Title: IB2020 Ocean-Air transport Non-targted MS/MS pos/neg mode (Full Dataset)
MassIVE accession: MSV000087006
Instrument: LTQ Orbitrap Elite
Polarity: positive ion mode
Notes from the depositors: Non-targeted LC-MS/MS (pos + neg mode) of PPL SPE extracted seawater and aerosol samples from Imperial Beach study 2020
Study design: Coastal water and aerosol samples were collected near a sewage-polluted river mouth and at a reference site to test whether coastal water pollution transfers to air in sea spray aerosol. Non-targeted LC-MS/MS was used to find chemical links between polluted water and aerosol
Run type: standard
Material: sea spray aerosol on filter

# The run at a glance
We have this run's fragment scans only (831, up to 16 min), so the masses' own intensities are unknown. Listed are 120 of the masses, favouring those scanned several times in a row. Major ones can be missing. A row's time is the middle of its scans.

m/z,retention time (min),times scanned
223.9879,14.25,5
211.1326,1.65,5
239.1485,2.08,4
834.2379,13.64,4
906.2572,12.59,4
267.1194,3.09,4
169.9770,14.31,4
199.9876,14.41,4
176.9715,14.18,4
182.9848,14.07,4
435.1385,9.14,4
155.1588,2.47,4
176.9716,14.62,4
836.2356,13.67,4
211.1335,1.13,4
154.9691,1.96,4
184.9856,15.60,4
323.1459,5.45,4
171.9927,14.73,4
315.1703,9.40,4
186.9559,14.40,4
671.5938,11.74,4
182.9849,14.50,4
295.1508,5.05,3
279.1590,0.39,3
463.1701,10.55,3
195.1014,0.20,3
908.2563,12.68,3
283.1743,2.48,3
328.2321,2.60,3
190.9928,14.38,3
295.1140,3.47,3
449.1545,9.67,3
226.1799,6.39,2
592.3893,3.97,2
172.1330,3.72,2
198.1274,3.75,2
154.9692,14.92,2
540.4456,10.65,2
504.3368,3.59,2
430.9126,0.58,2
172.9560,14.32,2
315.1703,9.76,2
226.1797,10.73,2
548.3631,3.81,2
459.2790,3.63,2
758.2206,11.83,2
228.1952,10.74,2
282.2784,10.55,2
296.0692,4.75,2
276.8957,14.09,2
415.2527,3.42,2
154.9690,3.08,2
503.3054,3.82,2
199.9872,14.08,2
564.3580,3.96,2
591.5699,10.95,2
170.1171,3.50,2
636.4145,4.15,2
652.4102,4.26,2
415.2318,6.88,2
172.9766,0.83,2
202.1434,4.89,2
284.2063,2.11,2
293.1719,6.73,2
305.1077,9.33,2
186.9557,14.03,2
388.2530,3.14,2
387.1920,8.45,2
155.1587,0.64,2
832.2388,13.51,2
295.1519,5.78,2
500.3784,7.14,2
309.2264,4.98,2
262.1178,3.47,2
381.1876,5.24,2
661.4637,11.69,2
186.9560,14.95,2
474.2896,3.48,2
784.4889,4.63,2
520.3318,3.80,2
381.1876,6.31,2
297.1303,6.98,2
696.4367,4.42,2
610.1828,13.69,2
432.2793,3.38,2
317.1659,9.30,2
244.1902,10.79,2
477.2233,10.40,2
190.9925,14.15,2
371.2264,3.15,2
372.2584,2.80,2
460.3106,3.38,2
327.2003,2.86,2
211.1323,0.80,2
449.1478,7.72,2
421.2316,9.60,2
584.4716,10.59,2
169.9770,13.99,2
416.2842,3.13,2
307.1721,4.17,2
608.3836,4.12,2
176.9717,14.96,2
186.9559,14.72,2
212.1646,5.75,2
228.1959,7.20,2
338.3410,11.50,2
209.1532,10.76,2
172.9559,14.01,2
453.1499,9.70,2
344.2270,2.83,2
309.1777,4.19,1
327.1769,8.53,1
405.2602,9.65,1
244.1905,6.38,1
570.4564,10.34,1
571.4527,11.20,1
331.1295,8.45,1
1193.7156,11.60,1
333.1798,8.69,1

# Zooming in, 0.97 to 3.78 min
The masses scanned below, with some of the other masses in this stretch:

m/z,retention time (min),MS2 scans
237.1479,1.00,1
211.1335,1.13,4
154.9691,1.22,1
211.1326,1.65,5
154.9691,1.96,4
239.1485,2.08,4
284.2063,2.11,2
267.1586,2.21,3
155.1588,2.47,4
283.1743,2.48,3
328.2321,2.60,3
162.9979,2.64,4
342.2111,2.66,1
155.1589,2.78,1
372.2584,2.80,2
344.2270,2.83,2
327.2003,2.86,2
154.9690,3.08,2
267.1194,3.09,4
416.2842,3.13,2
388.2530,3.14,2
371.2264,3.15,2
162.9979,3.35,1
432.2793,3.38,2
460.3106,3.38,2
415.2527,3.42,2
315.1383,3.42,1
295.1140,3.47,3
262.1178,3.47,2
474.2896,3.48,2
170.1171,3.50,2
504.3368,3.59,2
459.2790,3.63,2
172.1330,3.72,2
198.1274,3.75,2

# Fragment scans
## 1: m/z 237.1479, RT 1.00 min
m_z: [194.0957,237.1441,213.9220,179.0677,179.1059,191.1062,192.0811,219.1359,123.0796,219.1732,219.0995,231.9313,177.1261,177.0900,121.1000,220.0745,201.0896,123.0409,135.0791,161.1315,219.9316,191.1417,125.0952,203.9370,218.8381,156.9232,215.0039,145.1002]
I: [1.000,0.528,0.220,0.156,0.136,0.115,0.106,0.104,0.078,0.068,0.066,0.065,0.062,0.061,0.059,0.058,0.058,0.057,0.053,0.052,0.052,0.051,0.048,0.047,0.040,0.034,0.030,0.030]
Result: Tentative composition C14H21O3+.

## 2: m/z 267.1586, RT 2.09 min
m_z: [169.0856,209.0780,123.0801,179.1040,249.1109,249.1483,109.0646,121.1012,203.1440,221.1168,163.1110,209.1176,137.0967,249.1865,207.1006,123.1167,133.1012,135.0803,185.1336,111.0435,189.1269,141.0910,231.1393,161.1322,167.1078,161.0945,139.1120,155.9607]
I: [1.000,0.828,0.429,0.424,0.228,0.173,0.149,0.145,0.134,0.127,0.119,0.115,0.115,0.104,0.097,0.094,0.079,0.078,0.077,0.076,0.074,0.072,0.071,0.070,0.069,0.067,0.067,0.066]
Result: Likely formula C15H22O4 ([M+H]+, ion C15H23O4+).
Assigned peaks: 249.1483 C15H21O3+ (H2O lost) | 221.1168 C13H17O3+ (C2H6O lost) | 207.1006 C12H15O3+ (C3H8O lost) | 189.1269 C13H17O+ (C2H6O3 lost) | 169.0856 C9H13O3+ (C6H10O lost) | 163.1110 C11H15O+ | 161.1322 C12H17+ | 161.0945 C11H13O+ | 141.0910 C8H13O2+ | 139.1120 C9H15O+ | 135.0803 C9H11O+ | 133.1012 C10H13+ | 123.1167 C9H15+ | 123.0801 C8H11O+ | 121.1012 C9H13+ | 111.0435 C6H7O2+ | 109.0646 C7H9O+

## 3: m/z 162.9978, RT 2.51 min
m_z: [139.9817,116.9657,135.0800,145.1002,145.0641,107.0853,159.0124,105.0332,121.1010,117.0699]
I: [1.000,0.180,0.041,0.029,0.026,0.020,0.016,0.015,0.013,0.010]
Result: Likely inorganic or metal-containing ion.

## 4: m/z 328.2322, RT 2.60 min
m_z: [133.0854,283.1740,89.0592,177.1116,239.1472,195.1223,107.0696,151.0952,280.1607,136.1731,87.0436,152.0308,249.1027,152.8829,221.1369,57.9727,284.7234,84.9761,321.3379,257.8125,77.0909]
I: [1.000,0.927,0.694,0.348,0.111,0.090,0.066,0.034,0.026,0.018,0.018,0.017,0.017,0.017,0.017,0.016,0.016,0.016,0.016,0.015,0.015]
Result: Tentatively CCOCCOCCOCCOCCOCCOCCO (C14H30O7, [M+NH4]+). Class: Organooxygen compounds.
Assigned peaks: 283.1740 C12H27O7+ (C2H7N lost) | 239.1472 C10H23O6+ (C4H11NO lost) | 195.1223 C8H19O5+ | 177.1116 C8H17O4+ | 133.0854 C6H13O3+ | 107.0696 C4H11O3+ | 89.0592 C4H9O2+
Possible structures for C14H30O7 [M+NH4]+ (probability): 0.63 CCOCCOCCOCCOCCOCCOCCO | 0.37 other

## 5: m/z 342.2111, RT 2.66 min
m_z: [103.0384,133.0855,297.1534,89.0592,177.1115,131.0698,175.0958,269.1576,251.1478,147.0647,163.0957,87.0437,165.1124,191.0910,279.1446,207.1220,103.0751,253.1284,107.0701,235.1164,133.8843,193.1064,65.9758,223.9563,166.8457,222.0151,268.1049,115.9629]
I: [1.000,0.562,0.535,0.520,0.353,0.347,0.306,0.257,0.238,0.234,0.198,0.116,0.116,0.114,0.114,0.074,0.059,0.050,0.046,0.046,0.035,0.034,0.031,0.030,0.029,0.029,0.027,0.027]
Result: [M+NH4]+ of C14H28O8; a weak lead is CCOC(=O)COCCOCCOCCOCCOCCO or something close to it.
Assigned peaks: 297.1534 C12H25O8+ (C2H7N lost) | 269.1576 C11H25O7+ (C3H7NO lost) | 251.1478 C11H23O6+ (C3H9NO2 lost) | 207.1220 C9H19O5+ | 177.1115 C8H17O4+ | 175.0958 C8H15O4+ | 165.1124 C7H17O4+ | 163.0957 C7H15O4+ | 147.0647 C6H11O4+ | 133.0855 C6H13O3+ | 131.0698 C6H11O3+ | 107.0701 C4H11O3+ | 103.0751 C5H11O2+ | 103.0384 C4H7O3+ | 89.0592 C4H9O2+ | 87.0437 C4H7O2+
Possible structures for C14H28O8 [M+NH4]+ (probability): 0.42 CCOC(=O)COCCOCCOCCOCCOCCO | 0.58 other

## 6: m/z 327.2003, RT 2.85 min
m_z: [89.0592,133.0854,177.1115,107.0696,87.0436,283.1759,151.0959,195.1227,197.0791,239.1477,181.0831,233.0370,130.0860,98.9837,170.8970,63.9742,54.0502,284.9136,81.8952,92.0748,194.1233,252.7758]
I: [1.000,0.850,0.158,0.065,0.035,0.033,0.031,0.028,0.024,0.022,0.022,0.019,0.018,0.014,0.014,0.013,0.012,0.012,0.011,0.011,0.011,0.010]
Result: Likely heptaethylene glycol, OCCOCCOCCOCCOCCOCCOCCO or a close isomer (C14H30O8, [M+H]+).
Assigned peaks: 177.1115 C8H17O4+ | 133.0854 C6H13O3+ | 107.0696 C4H11O3+ | 89.0592 C4H9O2+
Possible structures for C14H30O8 [M+H]+ (probability): 0.42 heptaethylene glycol, OCCOCCOCCOCCOCCOCCOCCO | 0.58 other

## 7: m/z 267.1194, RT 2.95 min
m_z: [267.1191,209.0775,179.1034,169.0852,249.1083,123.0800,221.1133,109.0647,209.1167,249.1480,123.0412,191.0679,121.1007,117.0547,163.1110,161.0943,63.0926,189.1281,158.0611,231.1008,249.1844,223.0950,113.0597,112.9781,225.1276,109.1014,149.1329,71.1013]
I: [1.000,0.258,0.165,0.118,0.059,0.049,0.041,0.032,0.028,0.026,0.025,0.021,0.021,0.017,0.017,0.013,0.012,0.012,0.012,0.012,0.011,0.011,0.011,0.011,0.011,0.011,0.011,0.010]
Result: Tentative composition C12H20NaO5+.
Assigned peaks: 267.1191 precursor | 249.1083 C12H18NaO4+ (H2O lost) | 221.1133 C11H18NaO3+ (CH2O2 lost) | 209.1167 C12H17O3+ | 209.0775 C9H14NaO4+ (C3H6O lost) | 191.0679 C9H12NaO3+ (C3H8O2 lost) | 179.1034 C9H16NaO2+ (C3H4O3 lost) | 169.0852 C9H13O3+ (C3H7NaO2 lost) | 163.1110 C11H15O+ | 123.0800 C8H11O+ | 123.0412 C5H8NaO2+ | 121.1007 C9H13+ | 117.0547 C5H9O3+ | 113.0597 C6H9O2+ | 109.1014 C8H13+ | 109.0647 C7H9O+

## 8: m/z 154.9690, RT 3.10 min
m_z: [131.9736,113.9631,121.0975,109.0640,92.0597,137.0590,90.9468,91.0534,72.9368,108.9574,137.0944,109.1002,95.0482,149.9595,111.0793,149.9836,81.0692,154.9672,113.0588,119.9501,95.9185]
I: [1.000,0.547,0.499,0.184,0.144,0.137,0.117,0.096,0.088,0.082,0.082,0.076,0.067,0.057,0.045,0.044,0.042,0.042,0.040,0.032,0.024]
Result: Likely inorganic or metal-containing ion.

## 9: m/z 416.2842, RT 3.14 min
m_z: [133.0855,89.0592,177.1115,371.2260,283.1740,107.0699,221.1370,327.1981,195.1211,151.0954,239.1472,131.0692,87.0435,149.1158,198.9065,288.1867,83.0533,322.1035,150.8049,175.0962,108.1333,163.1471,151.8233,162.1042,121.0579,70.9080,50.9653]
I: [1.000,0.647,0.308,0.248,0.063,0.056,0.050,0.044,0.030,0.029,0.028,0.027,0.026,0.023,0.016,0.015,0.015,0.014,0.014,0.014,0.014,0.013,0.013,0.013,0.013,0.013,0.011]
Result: Likely formula C18H38O9 ([M+NH4]+, ion C18H42NO9+). Class: Organooxygen compounds.
Assigned peaks: 371.2260 C16H35O9+ (C2H7N lost) | 283.1740 C12H27O7+ | 221.1370 C10H21O5+ | 177.1115 C8H17O4+ | 133.0855 C6H13O3+ | 107.0699 C4H11O3+ | 89.0592 C4H9O2+
Possible structures for C18H38O9 [M+NH4]+ (probability): 0.41 3,6,9,12,15,18,21,24-octaoxahexacosan-1-ol, CCOCCOCCOCCOCCOCCOCCOCCOCCO | 0.59 other

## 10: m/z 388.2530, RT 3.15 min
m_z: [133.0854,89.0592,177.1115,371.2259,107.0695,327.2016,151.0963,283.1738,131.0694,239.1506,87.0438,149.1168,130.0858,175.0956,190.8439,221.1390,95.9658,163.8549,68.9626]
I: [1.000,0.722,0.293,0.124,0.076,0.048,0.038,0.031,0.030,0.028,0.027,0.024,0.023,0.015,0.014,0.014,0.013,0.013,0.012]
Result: [M+NH4]+ of C16H34O9, probably Octaethylene glycol, OCCOCCOCCOCCOCCOCCOCCOCCO.
Assigned peaks: 371.2259 C16H35O9+ (NH3 lost) | 177.1115 C8H17O4+ (*CCOCCOCCOCCO) | 133.0854 C6H13O3+ (*CCOCCOCCO) | 107.0695 C4H11O3+ (*OCCOCCO) | 89.0592 C4H9O2+ (*CCOCCO)
Possible structures for C16H34O9 [M+NH4]+ (probability): 0.89 Octaethylene glycol, OCCOCCOCCOCCOCCOCCOCCOCCO | 0.11 other

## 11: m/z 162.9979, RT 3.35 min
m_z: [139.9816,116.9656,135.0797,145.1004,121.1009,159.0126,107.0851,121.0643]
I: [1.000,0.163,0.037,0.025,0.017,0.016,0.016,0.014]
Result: Likely inorganic or metal-containing ion.

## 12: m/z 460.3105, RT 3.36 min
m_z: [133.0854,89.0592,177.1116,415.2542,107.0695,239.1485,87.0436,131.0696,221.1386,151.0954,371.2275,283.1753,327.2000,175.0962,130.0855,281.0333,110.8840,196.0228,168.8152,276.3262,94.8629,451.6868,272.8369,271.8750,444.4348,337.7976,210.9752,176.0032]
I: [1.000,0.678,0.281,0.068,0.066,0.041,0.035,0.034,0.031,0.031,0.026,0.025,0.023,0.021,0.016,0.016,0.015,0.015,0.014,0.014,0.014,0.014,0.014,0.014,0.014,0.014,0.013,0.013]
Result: Tentatively PEG-10EO, CCOCCOCCOCCOCCOCCOCCOCCOCCOCCO (C20H42O10, [M+NH4]+).
Assigned peaks: 239.1485 C10H23O6+ | 177.1116 C8H17O4+ | 133.0854 C6H13O3+ | 107.0695 C4H11O3+ | 89.0592 C4H9O2+
Possible structures for C20H42O10 [M+NH4]+ (probability): 0.53 PEG-10EO, CCOCCOCCOCCOCCOCCOCCOCCOCCOCCO | 0.47 other

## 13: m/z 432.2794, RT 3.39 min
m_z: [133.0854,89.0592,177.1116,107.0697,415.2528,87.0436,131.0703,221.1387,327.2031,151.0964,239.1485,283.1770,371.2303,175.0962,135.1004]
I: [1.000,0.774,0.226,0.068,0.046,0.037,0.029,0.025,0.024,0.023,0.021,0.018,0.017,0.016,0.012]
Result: [M+NH4]+ of C18H38O10, probably Nonaethylene glycol, OCCOCCOCCOCCOCCOCCOCCOCCOCCO. Class: Organooxygen compounds.
Assigned peaks: 415.2528 C18H39O10+ (NH3 lost) | 177.1116 C8H17O4+ (*CCOCCOCCOCCO) | 133.0854 C6H13O3+ (*CCOCCOCCO) | 107.0697 C4H11O3+ (*OCCOCCO) | 89.0592 C4H9O2+ (*CCOCCO)
Possible structures for C18H38O10 [M+NH4]+ (probability): 0.88 Nonaethylene glycol, OCCOCCOCCOCCOCCOCCOCCOCCOCCO | 0.12 other

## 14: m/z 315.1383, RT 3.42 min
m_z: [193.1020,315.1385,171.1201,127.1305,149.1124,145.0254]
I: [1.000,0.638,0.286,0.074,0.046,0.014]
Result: Tentative formulas, best first: C17H24NaO2S+, score 0.09.

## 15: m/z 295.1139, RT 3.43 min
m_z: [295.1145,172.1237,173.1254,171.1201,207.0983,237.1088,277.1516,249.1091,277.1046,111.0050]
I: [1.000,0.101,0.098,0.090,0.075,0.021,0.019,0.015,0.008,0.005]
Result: Composition C13H20NaO6+; not identified further. This ion alone may not settle the call.

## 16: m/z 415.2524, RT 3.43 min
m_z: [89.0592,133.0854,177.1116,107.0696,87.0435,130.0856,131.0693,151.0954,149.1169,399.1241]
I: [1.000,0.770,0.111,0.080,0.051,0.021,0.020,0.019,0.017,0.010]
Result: Appears at about the same time as scan 13, and together they fit one molecule, C18H38O10, as [M+NH4]+ there and [M+H]+ here. Tentatively Nonaethylene glycol, OCCOCCOCCOCCOCCOCCOCCOCCOCCO (C18H38O10, [M+H]+). Class: Organooxygen compounds.
Assigned peaks: 177.1116 C8H17O4+ | 133.0854 C6H13O3+ | 107.0696 C4H11O3+ | 89.0592 C4H9O2+ | 87.0435 C4H7O2+
Possible structures for C18H38O10 [M+H]+ (probability): 0.59 Nonaethylene glycol, OCCOCCOCCOCCOCCOCCOCCOCCOCCO | 0.41 other

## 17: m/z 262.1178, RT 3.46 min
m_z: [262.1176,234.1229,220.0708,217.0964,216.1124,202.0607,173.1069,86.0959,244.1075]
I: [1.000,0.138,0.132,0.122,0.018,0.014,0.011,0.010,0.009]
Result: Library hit: Imazapyr; C13H15N3O3; [M+H]+; CC(C)C1(C)N=C(c2ncccc2C(=O)O)NC1=O.
Assigned peaks: 262.1176 precursor | 244.1075 C13H14N3O2+ (H2O lost) | 234.1229 C12H16N3O2+ (CO lost) | 220.0708 C10H10N3O3+ (C3H6 lost) | 217.0964 C12H13N2O2+ (CH3NO lost) | 216.1124 C12H14N3O+ (CH2O2 lost) | 202.0607 C10H8N3O2+ (C3H8O lost) | 173.1069 C11H13N2+ (C2H3NO3 lost) | 86.0959 C5H12N+

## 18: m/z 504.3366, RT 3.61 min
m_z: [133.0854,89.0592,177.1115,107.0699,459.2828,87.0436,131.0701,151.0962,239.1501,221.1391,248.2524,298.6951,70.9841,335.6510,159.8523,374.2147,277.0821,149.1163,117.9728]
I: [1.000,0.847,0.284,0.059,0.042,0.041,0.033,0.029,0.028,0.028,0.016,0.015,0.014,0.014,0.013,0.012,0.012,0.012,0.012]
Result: Tentatively CCOCCOCCOCCOCCOCCOCCOCCOCCOCCOCCO (C22H46O11, [M+NH4]+).
Assigned peaks: 177.1115 C8H17O4+ | 133.0854 C6H13O3+ | 107.0699 C4H11O3+ | 89.0592 C4H9O2+ | 87.0436 C4H7O2+
Possible structures for C22H46O11 [M+NH4]+ (probability): 0.64 CCOCCOCCOCCOCCOCCOCCOCCOCCOCCOCCO | 0.03 OCCOCCOCCOCCOCCCCOCCOCCOCCOCCOCCO | 0.33 other

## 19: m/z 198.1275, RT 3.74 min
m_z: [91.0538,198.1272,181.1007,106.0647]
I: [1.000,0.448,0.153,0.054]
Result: Composition C14H16N+; not identified further.
Assigned peaks: 198.1272 precursor | 181.1007 C14H13+ (NH3 lost) | 106.0647 C7H8N+ (C7H8 lost) | 91.0538 C7H7+

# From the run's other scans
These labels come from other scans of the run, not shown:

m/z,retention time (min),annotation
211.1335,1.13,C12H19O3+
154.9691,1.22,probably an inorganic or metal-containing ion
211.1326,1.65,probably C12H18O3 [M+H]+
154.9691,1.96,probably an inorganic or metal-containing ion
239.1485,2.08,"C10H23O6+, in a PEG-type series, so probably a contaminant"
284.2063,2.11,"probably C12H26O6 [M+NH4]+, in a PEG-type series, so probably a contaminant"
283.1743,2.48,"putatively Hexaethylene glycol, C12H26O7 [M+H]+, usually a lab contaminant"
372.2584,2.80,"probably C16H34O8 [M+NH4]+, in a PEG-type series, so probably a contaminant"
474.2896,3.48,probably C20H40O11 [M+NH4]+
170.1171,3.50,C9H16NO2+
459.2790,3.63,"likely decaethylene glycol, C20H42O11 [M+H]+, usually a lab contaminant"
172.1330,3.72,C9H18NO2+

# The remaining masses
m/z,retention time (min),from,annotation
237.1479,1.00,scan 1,tentatively C14H21O3+
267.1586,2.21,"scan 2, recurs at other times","probably C15H22O4 [M+H]+ (perhaps background, or a peak's tail)"
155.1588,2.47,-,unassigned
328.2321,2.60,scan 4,"tentatively CCOCCOCCOCCOCCOCCOCCO, C14H30O7 [M+NH4]+, usually a lab contaminant"
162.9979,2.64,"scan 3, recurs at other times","probably an inorganic or metal-containing ion (perhaps background, or a peak's tail)"
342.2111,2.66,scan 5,"tentatively CCOC(=O)COCCOCCOCCOCCOCCO or an isomer, C14H28O8 [M+NH4]+, usually a lab contaminant"
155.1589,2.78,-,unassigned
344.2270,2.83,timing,"probably [M+NH4]+ of the molecule that gives 327.2003 (likely heptaethylene glycol or an isomer), usually a lab contaminant"
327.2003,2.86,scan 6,"likely heptaethylene glycol or an isomer, C14H30O8 [M+H]+, usually a lab contaminant"
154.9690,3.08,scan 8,probably an inorganic or metal-containing ion
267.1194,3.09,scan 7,tentatively C12H20NaO5+
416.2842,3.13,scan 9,"probably C18H38O9 [M+NH4]+, in a PEG-type series, so probably a contaminant"
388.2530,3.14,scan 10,"likely Octaethylene glycol, C16H34O9 [M+NH4]+, usually a lab contaminant"
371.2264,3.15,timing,"probably [M+H]+ of the molecule that gives 388.2530 (likely Octaethylene glycol), usually a lab contaminant"
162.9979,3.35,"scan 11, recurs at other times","probably an inorganic or metal-containing ion (perhaps background, or a peak's tail)"
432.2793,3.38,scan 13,"likely Nonaethylene glycol, C18H38O10 [M+NH4]+, usually a lab contaminant"
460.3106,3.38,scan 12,"tentatively PEG-10EO, C20H42O10 [M+NH4]+, usually a lab contaminant"
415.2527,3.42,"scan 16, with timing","probably [M+H]+ of the molecule that gives 432.2793 (likely Nonaethylene glycol), usually a lab contaminant"
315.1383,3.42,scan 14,unassigned
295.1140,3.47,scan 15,probably C13H20NaO6+
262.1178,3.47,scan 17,"putatively Imazapyr, C13H15N3O3 [M+H]+"
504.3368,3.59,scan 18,"tentatively CCOCCOCCOCCOCCOCCOCCOCCOCCOCCOCCO, C22H46O11 [M+NH4]+, usually a lab contaminant"
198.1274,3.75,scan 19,C14H16N+

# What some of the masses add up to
- At 2.86 min, 2 masses probably come from one molecule, likely heptaethylene glycol or an isomer (C14H30O8), usually a lab contaminant: 327.2003 [M+H]+ and 344.2270 [M+NH4]+.
- At 3.14 min, 2 masses probably come from one molecule, likely Octaethylene glycol (C16H34O9), usually a lab contaminant: 388.2530 [M+NH4]+ and 371.2264 [M+H]+.
- At 3.38 min, 2 masses probably come from one molecule, likely Nonaethylene glycol (C18H38O10), usually a lab contaminant: 432.2793 [M+NH4]+ and 415.2527 [M+H]+.